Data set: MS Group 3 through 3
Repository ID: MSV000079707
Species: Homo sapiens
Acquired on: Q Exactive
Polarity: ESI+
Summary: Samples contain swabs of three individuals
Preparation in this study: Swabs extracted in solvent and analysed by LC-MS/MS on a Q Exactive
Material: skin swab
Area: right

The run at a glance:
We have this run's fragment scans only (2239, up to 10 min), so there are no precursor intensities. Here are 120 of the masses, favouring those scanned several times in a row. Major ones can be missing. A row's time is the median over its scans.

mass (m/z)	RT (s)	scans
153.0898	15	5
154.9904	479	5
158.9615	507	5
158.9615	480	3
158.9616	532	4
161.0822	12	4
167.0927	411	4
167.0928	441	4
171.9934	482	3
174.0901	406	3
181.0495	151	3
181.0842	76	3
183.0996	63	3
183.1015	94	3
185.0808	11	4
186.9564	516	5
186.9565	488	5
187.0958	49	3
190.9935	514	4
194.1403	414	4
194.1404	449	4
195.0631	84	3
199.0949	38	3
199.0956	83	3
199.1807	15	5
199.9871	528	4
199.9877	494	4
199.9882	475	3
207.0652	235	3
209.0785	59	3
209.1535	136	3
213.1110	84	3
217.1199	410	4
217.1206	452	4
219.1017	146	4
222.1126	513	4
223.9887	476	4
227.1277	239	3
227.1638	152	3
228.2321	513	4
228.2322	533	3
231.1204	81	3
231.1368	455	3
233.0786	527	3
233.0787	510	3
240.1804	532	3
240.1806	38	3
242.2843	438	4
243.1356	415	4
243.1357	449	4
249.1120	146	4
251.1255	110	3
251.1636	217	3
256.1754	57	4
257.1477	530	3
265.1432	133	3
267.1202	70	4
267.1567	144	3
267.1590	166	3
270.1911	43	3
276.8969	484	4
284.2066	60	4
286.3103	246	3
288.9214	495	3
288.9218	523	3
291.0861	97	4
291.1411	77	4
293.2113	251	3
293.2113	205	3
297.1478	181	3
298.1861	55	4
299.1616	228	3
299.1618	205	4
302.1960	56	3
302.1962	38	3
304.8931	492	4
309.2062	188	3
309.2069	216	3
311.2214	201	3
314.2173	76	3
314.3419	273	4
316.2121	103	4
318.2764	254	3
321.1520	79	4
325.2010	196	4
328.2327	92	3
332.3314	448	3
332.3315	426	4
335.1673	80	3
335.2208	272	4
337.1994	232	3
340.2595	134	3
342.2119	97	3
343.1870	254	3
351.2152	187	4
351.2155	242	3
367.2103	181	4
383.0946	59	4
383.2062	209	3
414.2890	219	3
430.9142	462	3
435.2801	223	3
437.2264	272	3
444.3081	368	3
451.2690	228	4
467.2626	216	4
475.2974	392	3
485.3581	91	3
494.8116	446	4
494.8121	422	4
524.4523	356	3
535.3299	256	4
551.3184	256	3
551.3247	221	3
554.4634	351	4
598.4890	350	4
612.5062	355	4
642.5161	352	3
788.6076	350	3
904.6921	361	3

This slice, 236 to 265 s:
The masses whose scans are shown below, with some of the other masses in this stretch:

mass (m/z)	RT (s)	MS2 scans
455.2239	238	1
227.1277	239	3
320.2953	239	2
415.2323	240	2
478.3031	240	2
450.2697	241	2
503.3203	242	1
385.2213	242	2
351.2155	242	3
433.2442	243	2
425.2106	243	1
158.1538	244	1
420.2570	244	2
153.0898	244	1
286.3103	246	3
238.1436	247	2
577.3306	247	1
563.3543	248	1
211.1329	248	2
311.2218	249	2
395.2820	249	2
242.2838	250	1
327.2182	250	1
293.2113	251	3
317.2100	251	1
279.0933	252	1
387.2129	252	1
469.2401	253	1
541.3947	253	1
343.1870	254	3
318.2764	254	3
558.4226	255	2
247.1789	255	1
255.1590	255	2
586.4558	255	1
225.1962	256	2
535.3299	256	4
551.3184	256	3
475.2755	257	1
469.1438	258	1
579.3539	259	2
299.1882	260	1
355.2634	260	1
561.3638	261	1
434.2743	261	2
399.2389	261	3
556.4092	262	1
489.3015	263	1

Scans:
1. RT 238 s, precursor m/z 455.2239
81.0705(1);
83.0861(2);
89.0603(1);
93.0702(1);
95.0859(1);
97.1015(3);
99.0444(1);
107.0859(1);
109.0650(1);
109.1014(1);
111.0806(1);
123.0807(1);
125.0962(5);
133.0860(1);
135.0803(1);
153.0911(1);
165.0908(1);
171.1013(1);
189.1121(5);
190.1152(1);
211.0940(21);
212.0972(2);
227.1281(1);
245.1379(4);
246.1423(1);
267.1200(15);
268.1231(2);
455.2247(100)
Tentative composition C21H36NaO9+.
Peaks: 455.2247: precursor; 267.1200: C12H20NaO5+ (C9H16O4 lost); 245.1379: C12H21O5+; 211.0940: C9H16NaO4+; 189.1121: C9H17O4+; 171.1013: C9H15O3+; 125.0962: C8H13O+; 107.0859: C8H11+; 99.0444: C5H7O2+; 97.1015: C7H13+; 89.0603: C4H9O2+; 83.0861: C6H11+; 81.0705: C6H9+

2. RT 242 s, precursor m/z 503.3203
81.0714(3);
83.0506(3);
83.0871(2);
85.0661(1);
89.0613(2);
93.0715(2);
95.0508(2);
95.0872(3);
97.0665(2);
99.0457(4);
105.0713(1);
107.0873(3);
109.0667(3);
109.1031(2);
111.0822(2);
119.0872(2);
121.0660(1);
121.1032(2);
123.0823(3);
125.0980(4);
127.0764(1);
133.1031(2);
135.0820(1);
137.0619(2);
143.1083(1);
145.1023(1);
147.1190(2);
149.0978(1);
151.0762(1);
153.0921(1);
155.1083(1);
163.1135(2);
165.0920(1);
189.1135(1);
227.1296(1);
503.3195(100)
Fragments with one fitting formula: 165.0920 C10H13O2+, 151.0762 C9H11O2+. Formula: undetermined. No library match.

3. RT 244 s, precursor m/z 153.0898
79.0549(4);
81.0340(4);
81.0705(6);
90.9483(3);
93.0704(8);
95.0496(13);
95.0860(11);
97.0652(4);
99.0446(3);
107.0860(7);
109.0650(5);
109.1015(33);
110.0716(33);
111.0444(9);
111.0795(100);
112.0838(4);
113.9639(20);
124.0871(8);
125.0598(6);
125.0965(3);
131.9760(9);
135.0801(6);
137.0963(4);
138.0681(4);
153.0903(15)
Neutral losses: C2H2O to 111.0795. Fragments with one fitting formula: 125.0598 C7H9O2+, 124.0871 C6H10N3+, 111.0444 C6H7O2+, 109.1015 C8H13+, 107.0860 C8H11+, 95.0860 C7H11+, 95.0496 C6H7O+, 93.0704 C7H9+, 81.0705 C6H9+. Formula: undetermined. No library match.

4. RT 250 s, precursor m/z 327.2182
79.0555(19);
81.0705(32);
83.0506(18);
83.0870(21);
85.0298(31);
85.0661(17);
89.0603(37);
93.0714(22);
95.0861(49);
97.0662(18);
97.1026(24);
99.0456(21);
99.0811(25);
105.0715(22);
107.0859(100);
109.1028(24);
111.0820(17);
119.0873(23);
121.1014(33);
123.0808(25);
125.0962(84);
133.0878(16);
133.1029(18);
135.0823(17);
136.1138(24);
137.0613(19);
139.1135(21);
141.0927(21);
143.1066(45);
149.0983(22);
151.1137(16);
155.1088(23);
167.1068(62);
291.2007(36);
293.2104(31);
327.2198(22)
Ion C18H31O5+, likely [M+H]+ of C18H30O5; structure open.

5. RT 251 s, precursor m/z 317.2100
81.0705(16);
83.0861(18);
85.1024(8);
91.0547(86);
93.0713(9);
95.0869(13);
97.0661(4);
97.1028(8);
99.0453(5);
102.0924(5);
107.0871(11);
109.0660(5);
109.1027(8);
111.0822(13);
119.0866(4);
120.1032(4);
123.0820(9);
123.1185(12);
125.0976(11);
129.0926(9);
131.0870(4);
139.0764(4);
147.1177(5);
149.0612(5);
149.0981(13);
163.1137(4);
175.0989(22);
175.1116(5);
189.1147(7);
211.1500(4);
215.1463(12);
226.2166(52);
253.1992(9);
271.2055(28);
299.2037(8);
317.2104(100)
Tentative composition C20H29O3+. This spectrum alone may not be enough to confirm it.

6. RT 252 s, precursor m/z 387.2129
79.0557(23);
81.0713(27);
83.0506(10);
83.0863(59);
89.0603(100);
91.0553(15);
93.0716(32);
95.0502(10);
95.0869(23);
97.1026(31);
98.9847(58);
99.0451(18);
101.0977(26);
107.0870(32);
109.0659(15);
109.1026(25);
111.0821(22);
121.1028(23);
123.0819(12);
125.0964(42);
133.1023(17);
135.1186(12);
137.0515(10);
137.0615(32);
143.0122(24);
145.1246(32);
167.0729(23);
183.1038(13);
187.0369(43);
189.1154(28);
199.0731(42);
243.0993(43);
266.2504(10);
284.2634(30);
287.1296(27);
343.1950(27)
Fragments with one fitting formula: 125.0964 C8H13O+, 89.0603 C4H9O2+, 83.0863 C6H11+. Formula: undetermined. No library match.

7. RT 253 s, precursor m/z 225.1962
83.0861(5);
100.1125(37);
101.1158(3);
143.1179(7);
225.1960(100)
Dicyclohexylurea, O=C(NC1CCCCC1)NC1CCCCC1; C13H24N2O, [M+H]+. No standard was run. Class: Organic carbonic acids and derivatives.
Possible structures for C13H24N2O [M+H]+ (probability): Dicyclohexylurea, O=C(NC1CCCCC1)NC1CCCCC1, p=0.98; other, p=0.02
Peaks: 225.1960: precursor; 143.1179: C7H15N2O+ from *NC(=O)NC1CCCCC1; 100.1125: C6H14N+ from *NC1CCCCC1; 83.0861: C6H11+ from *C1CCCCC1

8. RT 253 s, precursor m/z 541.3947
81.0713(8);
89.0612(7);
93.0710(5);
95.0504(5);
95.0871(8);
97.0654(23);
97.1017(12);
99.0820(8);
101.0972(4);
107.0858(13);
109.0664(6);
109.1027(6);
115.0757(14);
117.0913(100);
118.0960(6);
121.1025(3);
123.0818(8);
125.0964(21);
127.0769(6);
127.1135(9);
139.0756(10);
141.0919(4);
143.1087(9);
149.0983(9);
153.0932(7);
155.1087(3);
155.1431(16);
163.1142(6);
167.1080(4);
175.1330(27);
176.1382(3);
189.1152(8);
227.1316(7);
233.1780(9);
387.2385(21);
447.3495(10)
Tentative composition C27H57O10+. This ion alone may not settle the call.
Peaks: 175.1330: C9H19O3+; 155.1431: C10H19O+; 141.0919: C8H13O2+; 139.0756: C8H11O2+; 125.0964: C8H13O+; 117.0913: C6H13O2+; 115.0757: C6H11O2+; 107.0858: C8H11+; 97.1017: C7H13+; 97.0654: C6H9O+

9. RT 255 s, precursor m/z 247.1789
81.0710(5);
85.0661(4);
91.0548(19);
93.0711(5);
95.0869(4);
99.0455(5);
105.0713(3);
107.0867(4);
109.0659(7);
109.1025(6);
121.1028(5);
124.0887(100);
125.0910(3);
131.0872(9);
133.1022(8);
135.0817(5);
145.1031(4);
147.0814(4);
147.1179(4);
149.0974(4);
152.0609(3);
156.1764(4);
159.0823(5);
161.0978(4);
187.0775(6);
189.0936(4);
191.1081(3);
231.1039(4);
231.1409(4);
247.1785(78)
Comes out with scan 7, and the two masses fit one molecule, C13H24N2O, as [M+H]+ there and [M+Na]+ here. Likely Dicyclohexylurea, O=C(NC1CCCCC1)NC1CCCCC1 (C13H24N2O, [M+Na]+). This ion alone may not settle the call.
Peaks: 247.1785: precursor; 147.1179: C11H15+; 109.0659: C7H9O+ (C6H15N2Na lost); 91.0548: C7H7+

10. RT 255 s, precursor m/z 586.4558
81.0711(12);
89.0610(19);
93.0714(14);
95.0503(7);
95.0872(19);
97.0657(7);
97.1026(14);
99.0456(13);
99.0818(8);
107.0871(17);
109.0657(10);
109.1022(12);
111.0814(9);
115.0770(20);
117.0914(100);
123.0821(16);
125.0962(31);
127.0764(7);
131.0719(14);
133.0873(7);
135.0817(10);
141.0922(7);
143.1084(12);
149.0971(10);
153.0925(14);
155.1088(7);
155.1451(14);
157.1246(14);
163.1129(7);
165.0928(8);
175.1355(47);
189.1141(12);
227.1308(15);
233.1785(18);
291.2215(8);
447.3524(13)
Fragments with one fitting formula: 149.0971 C10H13O+, 125.0962 C8H13O+, 117.0914 C6H13O2+, 111.0814 C7H11O+, 109.0657 C7H9O+, 97.0657 C6H9O+. Formula: undetermined. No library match.

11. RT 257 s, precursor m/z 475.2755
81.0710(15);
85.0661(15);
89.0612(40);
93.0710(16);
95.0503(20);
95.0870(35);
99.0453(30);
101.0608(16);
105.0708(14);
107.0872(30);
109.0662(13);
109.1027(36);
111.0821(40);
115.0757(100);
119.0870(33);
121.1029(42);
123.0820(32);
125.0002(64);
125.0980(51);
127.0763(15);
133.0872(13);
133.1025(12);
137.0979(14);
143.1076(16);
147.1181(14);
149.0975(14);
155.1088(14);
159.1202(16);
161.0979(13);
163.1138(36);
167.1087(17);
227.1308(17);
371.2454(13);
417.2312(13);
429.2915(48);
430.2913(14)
Fragments with one fitting formula: 143.1076 C8H15O2+, 127.0763 C7H11O2+, 115.0757 C6H11O2+, 105.0708 C8H9+. Formula: undetermined. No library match.

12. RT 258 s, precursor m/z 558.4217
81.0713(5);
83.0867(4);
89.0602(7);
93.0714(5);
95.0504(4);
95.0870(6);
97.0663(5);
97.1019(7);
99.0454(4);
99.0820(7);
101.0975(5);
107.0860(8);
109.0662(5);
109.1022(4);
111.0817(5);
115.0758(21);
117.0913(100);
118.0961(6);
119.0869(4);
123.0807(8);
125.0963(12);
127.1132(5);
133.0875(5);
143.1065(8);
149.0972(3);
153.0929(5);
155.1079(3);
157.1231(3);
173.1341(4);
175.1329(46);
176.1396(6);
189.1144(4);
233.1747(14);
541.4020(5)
Likely PPG (9), CC(O)COC(C)COC(C)COC(C)COC(C)COC(C)COC(C)COC(C)COC(C)CO (C27H56O10, [M+NH4]+).
Possible structures for C27H56O10 [M+NH4]+ (probability): PPG (9), CC(O)COC(C)COC(C)COC(C)COC(C)COC(C)COC(C)COC(C)COC(C)CO, p=0.81; other, p=0.19
Peaks: 233.1747: C12H25O4+; 175.1329: C9H19O3+; 143.1065: C8H15O2+; 125.0963: C8H13O+; 123.0807: C8H11O+; 117.0913: C6H13O2+; 115.0758: C6H11O2+; 109.1022: C8H13+; 107.0860: C8H11+; 97.1019: C7H13+; 89.0602: C4H9O2+ from *COC(C)CO

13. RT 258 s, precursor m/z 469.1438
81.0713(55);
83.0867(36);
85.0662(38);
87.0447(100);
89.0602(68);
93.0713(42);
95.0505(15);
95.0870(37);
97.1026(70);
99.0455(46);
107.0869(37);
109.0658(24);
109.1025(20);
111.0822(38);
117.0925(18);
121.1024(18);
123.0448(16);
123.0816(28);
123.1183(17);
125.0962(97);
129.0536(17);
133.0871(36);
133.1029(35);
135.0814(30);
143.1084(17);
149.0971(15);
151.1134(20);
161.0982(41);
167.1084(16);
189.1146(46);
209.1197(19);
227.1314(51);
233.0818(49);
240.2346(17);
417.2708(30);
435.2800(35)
Fragments with one fitting formula: 125.0962 C8H13O+, 123.0448 C7H7O2+, 89.0602 C4H9O2+, 87.0447 C4H7O2+. Formula: undetermined. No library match.

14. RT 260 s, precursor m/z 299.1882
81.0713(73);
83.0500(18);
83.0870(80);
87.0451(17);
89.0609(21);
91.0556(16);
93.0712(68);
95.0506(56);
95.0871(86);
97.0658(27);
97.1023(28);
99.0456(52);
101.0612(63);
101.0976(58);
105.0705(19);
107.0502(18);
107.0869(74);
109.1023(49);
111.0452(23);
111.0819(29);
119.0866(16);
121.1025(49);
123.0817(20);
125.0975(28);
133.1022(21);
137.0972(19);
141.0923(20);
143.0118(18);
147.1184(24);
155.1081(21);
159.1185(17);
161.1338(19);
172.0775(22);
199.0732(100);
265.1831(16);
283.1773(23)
Fragments with one fitting formula: 105.0705 C8H9+, 83.0500 C5H7O+. Formula: undetermined. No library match.

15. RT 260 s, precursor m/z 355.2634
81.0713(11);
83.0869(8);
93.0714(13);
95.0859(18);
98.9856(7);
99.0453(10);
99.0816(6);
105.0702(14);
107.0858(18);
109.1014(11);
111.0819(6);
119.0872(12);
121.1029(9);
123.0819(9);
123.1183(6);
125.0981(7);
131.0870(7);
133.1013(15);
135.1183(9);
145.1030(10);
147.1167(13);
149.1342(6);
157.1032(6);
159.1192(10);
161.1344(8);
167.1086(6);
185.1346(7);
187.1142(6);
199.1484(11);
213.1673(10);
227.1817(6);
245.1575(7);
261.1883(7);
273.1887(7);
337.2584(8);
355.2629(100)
Ion formula C24H35O2+; adduct and structure open.

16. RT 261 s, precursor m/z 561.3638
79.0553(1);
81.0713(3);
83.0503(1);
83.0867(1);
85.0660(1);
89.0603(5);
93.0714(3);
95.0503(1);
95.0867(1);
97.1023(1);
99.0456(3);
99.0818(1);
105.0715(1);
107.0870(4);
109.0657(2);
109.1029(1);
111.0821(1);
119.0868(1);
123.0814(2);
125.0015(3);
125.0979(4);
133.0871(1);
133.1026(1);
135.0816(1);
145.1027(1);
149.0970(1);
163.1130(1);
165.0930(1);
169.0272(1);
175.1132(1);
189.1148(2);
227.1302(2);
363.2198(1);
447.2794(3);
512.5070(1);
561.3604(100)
Fragments with one fitting formula: 149.0970 C10H13O+, 123.0814 C8H11O+, 109.0657 C7H9O+, 89.0603 C4H9O2+. Formula: undetermined. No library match.

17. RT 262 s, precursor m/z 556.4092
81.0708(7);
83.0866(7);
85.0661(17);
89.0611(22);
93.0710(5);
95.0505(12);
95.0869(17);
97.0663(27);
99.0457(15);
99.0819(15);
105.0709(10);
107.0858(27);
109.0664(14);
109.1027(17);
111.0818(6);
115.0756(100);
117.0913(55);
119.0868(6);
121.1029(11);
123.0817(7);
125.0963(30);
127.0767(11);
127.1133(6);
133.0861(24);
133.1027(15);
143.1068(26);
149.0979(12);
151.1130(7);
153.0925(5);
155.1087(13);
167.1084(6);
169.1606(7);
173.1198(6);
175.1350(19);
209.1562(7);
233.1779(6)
Fragments with one fitting formula: 143.1068 C8H15O2+, 125.0963 C8H13O+, 117.0913 C6H13O2+, 115.0756 C6H11O2+, 107.0858 C8H11+. Formula: undetermined. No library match.

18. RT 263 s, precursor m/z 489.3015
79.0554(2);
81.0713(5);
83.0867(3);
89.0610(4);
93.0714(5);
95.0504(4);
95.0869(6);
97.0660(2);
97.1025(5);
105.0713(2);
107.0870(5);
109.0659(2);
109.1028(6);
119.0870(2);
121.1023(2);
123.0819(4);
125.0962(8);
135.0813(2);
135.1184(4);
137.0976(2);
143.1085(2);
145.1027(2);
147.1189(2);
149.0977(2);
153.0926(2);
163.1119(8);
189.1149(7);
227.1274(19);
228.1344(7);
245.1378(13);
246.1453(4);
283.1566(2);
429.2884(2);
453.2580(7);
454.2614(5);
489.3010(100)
Fragments with one fitting formula: 163.1119 C11H15O+, 135.0813 C9H11O+, 125.0962 C8H13O+. Formula: undetermined. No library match.

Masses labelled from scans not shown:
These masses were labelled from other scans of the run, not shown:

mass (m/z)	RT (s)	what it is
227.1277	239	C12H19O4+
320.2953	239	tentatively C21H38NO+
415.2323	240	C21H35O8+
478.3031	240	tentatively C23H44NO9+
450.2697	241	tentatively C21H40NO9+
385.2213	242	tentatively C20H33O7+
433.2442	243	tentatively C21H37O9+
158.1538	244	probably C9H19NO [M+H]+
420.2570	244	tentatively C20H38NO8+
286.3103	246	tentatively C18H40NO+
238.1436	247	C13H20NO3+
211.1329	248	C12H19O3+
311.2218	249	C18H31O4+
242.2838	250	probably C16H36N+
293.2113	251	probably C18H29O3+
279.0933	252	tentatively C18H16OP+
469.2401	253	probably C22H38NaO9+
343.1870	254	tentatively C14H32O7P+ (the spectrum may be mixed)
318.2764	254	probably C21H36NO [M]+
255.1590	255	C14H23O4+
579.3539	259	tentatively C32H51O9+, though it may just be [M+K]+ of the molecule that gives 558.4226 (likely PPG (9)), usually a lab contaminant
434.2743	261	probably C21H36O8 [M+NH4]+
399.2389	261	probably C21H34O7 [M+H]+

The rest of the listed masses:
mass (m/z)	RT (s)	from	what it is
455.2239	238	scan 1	tentatively C21H36NaO9+
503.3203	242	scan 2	unlabelled
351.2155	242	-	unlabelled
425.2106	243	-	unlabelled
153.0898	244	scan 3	unlabelled
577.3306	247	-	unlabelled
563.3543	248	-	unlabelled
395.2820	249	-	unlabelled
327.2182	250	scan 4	probably C18H30O5 [M+H]+
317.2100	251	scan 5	tentatively C20H29O3+
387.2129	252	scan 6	unlabelled
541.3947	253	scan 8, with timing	probably [M+H]+ of the molecule that gives 558.4226 (likely PPG (9)), usually a lab contaminant
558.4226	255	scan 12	likely PPG (9), C27H56O10 [M+NH4]+, usually a lab contaminant
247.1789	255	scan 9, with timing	probably [M+Na]+ of the molecule that gives 225.1962 (Dicyclohexylurea), usually a lab contaminant
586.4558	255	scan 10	unlabelled
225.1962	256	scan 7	Dicyclohexylurea, C13H24N2O [M+H]+, usually a lab contaminant
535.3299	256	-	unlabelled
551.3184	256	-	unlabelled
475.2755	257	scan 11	unlabelled
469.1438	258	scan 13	unlabelled
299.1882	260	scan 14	unlabelled
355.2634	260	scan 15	probably C24H35O2+
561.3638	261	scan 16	unlabelled
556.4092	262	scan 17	unlabelled
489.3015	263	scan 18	unlabelled

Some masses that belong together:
- At 255 s, 2 masses probably come from one molecule, likely PPG (9) (C27H56O10), usually a lab contaminant: 558.4226 [M+NH4]+ and 541.3947 [M+H]+.
- At 256 s, 2 masses probably come from one molecule, Dicyclohexylurea (C13H24N2O), usually a lab contaminant: 225.1962 [M+H]+ and 247.1789 [M+Na]+.